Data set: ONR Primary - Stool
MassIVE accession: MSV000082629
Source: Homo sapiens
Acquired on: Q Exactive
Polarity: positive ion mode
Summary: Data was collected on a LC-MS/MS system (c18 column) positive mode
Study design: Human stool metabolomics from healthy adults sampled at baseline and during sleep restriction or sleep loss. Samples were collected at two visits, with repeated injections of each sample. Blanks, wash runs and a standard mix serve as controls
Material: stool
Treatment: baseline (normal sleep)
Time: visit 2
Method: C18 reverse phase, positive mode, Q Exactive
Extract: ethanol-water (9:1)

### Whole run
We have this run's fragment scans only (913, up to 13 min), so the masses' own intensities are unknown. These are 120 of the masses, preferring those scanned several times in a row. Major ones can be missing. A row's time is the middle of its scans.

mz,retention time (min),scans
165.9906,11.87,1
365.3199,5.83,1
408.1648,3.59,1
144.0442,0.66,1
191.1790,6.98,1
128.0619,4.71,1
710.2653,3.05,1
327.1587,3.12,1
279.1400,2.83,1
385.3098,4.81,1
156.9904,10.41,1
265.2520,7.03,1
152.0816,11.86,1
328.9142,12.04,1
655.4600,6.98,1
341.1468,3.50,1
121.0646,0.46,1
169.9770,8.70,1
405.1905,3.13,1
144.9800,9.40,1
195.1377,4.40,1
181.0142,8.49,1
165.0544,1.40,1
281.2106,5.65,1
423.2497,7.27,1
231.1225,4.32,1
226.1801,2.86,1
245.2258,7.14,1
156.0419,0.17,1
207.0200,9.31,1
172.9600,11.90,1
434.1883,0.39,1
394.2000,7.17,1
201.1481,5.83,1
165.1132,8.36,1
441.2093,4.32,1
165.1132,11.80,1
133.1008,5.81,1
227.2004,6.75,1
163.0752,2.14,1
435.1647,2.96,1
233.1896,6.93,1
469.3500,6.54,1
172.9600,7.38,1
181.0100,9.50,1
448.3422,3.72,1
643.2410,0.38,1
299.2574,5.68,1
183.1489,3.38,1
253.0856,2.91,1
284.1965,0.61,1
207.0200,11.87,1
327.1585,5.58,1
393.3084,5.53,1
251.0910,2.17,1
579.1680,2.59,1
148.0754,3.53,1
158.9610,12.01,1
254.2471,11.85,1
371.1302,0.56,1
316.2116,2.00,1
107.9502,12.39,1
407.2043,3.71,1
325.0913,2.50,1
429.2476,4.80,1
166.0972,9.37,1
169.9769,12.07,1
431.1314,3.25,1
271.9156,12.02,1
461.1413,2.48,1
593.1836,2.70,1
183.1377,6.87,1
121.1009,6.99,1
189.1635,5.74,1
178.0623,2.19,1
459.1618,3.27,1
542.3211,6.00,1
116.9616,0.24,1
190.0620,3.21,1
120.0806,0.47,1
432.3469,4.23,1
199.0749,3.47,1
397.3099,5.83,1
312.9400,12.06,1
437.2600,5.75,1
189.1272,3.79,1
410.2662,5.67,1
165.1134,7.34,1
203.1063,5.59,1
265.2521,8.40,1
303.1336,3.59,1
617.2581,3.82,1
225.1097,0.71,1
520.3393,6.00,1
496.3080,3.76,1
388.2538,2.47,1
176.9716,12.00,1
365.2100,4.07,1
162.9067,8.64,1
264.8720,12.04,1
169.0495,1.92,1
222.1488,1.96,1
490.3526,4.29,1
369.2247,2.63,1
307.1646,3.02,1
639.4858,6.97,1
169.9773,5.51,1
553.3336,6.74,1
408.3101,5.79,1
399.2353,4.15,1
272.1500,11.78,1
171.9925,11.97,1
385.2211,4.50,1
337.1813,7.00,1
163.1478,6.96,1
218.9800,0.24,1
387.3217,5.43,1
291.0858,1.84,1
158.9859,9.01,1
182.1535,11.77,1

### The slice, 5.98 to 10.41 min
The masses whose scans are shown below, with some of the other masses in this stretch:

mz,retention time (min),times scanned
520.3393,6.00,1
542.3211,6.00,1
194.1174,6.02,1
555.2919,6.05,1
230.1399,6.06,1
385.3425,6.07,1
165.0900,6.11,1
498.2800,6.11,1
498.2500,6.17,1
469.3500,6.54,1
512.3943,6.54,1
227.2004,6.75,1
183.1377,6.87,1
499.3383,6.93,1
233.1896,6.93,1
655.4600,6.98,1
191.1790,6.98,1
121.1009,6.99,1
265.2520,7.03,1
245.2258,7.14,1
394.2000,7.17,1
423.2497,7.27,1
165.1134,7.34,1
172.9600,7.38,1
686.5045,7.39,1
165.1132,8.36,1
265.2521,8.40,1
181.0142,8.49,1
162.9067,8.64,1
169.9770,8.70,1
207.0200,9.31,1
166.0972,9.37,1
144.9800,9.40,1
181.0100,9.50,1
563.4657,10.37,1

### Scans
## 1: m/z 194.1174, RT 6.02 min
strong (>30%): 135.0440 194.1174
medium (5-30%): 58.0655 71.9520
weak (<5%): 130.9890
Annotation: Ion C11H16NO2+, likely [M]+ of C11H16NO2; structure open.
Ranked candidates for C11H16NO2 [M]+:
- (4-carboxyphenyl)methyl-trimethylazanium, C[N+](C)(C)Cc1ccc(C(=O)O)cc1 48%
- (3-carboxyphenyl)methyl-trimethylazanium, C[N+](C)(C)Cc1cccc(C(=O)O)c1 3%
- none of these 49%
Peak assignments:
- 58.0655 C3H8N+
- 135.0440 C8H7O2+ (loss of C3H9N)
- 194.1174 C11H16NO2+ precursor

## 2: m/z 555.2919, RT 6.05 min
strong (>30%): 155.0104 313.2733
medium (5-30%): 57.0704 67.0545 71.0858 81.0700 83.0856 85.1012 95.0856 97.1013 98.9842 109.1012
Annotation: Probably LPI 16:0, C25H49O12P, as [M+H-H2O]+.
Peak assignments:
- 57.0704 C4H9+
- 67.0545 C5H7+
- 71.0858 C5H11+
- 81.0700 C6H9+
- 83.0856 C6H11+
- 85.1012 C6H13+
- 95.0856 C7H11+
- 97.1013 C7H13+
- 98.9842 H4O4P+
- 109.1012 C8H13+
- 155.0104 C3H8O5P+
- 313.2733 C19H37O3+

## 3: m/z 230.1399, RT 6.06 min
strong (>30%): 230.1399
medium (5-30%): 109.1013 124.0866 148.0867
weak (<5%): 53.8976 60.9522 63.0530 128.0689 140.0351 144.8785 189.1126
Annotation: Ion C12H16N5+, likely [M+H]+ of C12H15N5; structure open. This scan alone may not settle the call.
Ranked candidates for C12H15N5 [M+H]+:
- Cc1cc(Nc2cc(C)nc(C)n2)nc(C)n1 25%
- Cc1cc(Nc2nc(C)cc(C)n2)nc(C)n1 (in silico) 3%
- none of these 72%
Peak assignments:
- 109.1013 C8H13+
- 124.0866 C6H10N3+
- 148.0867 C8H10N3+ (loss of C4H6N2)
- 189.1126 C10H13N4+ (loss of C2H3N)
- 230.1399 C12H16N5+ precursor

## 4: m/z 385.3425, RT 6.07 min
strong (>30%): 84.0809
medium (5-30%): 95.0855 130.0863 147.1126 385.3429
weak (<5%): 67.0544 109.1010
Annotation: Ion C22H45N2O3+, likely [M+H]+ of C22H44N2O3; structure open. Class: Carboxylic acids and derivatives.
Ranked candidates for C22H44N2O3 [M+H]+:
- 2-amino-6-(hexadecanoylamino)hexanoic acid, CCCCCCCCCCCCCCCC(=O)NCCCCC(N)C(=O)O 18%
- Lys-C16:0, CCCCCCCCCCCCCCCC(=O)NC(CCCCN)C(=O)O 12%
- none of these 70%
Peak assignments:
- 67.0544 C5H7+
- 84.0809 C5H10N+
- 95.0855 C7H11+
- 109.1010 C8H13+
- 130.0863 C6H12NO2+
- 147.1126 C6H15N2O2+
- 385.3429 C22H45N2O3+ precursor

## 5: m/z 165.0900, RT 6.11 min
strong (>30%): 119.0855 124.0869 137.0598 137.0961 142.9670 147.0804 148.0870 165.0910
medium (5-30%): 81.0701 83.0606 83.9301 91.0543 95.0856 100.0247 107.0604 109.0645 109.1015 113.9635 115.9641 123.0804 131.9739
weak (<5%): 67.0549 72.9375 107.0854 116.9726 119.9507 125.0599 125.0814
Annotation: Ion C10H13O2+, likely [M+H]+ of C10H12O2; structure open.
Ranked candidates for C10H12O2 [M+H]+:
- Thymoquinone, CC1=CC(=O)C(C(C)C)=CC1=O 26%
- 3-methyl-6-propan-2-ylcyclohexa-3,5-diene-1,2-dione, CC1=CC=C(C(C)C)C(=O)C1=O 9%
- 2-methyl-6-propan-2-ylcyclohexa-2,5-diene-1,4-dione, CC1=CC(=O)C=C(C(C)C)C1=O 7%
- 2-ethylidene-4-propan-2-ylcyclopent-4-ene-1,3-dione, CC=C1C(=O)C=C(C(C)C)C1=O 5%
- 2,6-dimethyl-2,3-dihydro-1-benzofuran-4-ol, Cc1cc(O)c2c(c1)OC(C)C2 4%
- none of these 49%
Peak assignments:
- 67.0549 C5H7+ (loss of C5H6O2)
- 81.0701 C6H9+ (loss of C4H4O2)
- 91.0543 C7H7+ (loss of C3H6O2)
- 95.0856 C7H11+ (loss of C3H2O2)
- 107.0854 C8H11+ (loss of C2H2O2)
- 109.1015 C8H13+ (loss of C2O2)
- 119.0855 C9H11+ (loss of CH2O2)
- 123.0804 C8H11O+ (loss of C2H2O)
- 125.0599 C7H9O2+ (loss of C3H4)
- 137.0598 C8H9O2+ (loss of C2H4)
- 137.0961 C9H13O+ (loss of CO)
- 147.0804 C10H11O+ (loss of H2O)
- 165.0910 C10H13O2+ precursor

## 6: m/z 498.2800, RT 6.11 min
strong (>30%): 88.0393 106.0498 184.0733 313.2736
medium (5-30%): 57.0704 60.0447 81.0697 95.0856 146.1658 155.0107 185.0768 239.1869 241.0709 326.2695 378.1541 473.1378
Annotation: A weak lead: LPS 16:0, C22H44NO9P, [M+H]+.
Peak assignments:
- 57.0704 C4H9+
- 60.0447 C2H6NO+
- 81.0697 C6H9+
- 88.0393 C3H6NO2+
- 95.0856 C7H11+
- 106.0498 C3H8NO3+
- 155.0107 C3H8O5P+
- 184.0733 C5H15NO4P+
- 241.0709 C11H13O6+
- 313.2736 C19H37O3+
- 326.2695 C19H36NO3+

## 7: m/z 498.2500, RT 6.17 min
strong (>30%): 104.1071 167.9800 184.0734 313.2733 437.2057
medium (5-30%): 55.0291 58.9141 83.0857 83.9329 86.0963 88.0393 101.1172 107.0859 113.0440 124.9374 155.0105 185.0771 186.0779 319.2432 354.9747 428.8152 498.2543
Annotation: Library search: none. Formula: undetermined. By mass alone: 107.0859 C8H11+, 104.1071 C5H14NO+, 88.0393 C3H6NO2+, 86.0963 C5H12N+, 83.0857 C6H11+, 55.0291 C2H3N2+. Often a marker: 104.1071 (choline); isomers are possible.

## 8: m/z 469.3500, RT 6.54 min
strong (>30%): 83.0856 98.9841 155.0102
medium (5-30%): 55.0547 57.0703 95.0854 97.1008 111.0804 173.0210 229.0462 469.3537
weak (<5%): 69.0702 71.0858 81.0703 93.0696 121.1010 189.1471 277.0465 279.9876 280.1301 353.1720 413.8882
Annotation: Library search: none. Formula: undetermined. By mass alone: 111.0804 C7H11O+, 97.1008 C7H13+, 95.0854 C7H11+, 83.0856 C6H11+, 57.0703 C4H9+, 55.0547 C4H7+.

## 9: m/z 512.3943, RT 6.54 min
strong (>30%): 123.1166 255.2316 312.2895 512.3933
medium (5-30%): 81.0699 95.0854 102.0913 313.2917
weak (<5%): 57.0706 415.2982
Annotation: Ion C29H54NO6+, likely [M+H]+ of C29H53NO6; structure open.
Ranked candidates for C29H53NO6 [M+H]+:
- CCCCCCCCCCCCCC(=O)OCCN1C(C)(C)CC(OC(=O)CCC(=O)O)CC1(C)C (in silico) 17%
- none of these 83%
Peak assignments:
- 57.0706 C4H9+
- 81.0699 C6H9+
- 95.0854 C7H11+
- 102.0913 C5H12NO+
- 123.1166 C9H15+
- 255.2316 C16H31O2+
- 312.2895 C19H38NO2+
- 512.3933 C29H54NO6+ precursor

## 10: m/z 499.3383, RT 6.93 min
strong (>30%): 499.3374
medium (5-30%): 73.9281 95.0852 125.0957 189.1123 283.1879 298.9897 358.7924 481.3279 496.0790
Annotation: Best ion formula, uncertain: C29H48NaO5+. This scan alone may not settle the call.
Peak assignments:
- 95.0852 C7H11+
- 125.0957 C8H13O+
- 189.1123 C9H17O4+
- 283.1879 C14H28NaO4+
- 481.3279 C29H46NaO4+ (loss of H2O)
- 499.3374 C29H48NaO5+ precursor

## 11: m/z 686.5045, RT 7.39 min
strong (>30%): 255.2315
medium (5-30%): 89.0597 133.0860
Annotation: [M+NH4]+ of C34H68O12; a weak lead is CCCCCCCCCCCCCC(=O)OCCOCCOCCOCCOCCOCCOCCOCCOCCOCCO or something close to it. Class: Fatty Acyls.
Peak assignments:
- 89.0597 C4H9O2+
- 133.0860 C6H13O3+
- 255.2315 C16H31O2+

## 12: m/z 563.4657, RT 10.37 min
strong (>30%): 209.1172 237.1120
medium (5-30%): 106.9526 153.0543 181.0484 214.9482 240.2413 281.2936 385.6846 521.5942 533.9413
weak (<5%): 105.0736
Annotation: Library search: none. Formula candidates: C35H63O5+ 0.63. The first would be C35H62O5 as [M+H]+. If C35H63O5+: assigned product ions: 237.1120 C13H17O4+, 209.1172 C12H17O3+, 153.0543 C8H9O3+.

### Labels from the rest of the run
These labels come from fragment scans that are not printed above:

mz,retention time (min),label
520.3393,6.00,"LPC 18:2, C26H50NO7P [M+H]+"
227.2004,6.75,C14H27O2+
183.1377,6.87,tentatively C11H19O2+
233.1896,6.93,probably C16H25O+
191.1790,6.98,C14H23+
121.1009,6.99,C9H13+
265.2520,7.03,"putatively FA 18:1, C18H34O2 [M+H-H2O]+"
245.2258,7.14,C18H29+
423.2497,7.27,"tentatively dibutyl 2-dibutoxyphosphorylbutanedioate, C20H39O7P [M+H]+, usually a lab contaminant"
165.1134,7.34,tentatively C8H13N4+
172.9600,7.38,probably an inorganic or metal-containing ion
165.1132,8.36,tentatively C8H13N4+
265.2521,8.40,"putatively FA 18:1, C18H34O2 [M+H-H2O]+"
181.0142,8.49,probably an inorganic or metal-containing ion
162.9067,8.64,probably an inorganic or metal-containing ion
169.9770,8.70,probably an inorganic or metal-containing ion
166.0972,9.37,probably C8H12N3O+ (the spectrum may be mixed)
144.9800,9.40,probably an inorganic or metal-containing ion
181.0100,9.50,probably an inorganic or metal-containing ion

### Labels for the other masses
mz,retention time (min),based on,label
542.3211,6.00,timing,probably [M+Na]+ of the molecule that gives 520.3393 (LPC 18:2)
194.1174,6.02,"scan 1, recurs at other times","probably C11H16NO2 [M]+ (perhaps background, or a peak's tail)"
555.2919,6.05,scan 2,"likely LPI 16:0, C25H49O12P [M+H-H2O]+"
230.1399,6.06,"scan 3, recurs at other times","probably C12H15N5 [M+H]+ (perhaps background, or a peak's tail)"
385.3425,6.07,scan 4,probably C22H44N2O3 [M+H]+
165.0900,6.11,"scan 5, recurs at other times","probably C10H12O2 [M+H]+ (perhaps background, or a peak's tail)"
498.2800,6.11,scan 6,"tentatively LPS 16:0, C22H44NO9P [M+H]+"
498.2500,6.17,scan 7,no label
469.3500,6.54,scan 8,no label
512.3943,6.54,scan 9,probably C29H53NO6 [M+H]+
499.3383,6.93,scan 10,tentatively C29H48NaO5+
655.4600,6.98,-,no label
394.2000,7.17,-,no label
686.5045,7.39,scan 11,"tentatively CCCCCCCCCCCCCC(=O)OCCOCCOCCOCCOCCOCCOCCOCCOCCOCCO or an isomer, C34H68O12 [M+NH4]+, usually a lab contaminant"
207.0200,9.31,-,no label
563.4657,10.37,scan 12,no label

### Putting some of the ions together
- At 6.00 min, 2 masses probably come from one molecule, LPC 18:2 (C26H50NO7P): 520.3393 [M+H]+ and 542.3211 [M+Na]+.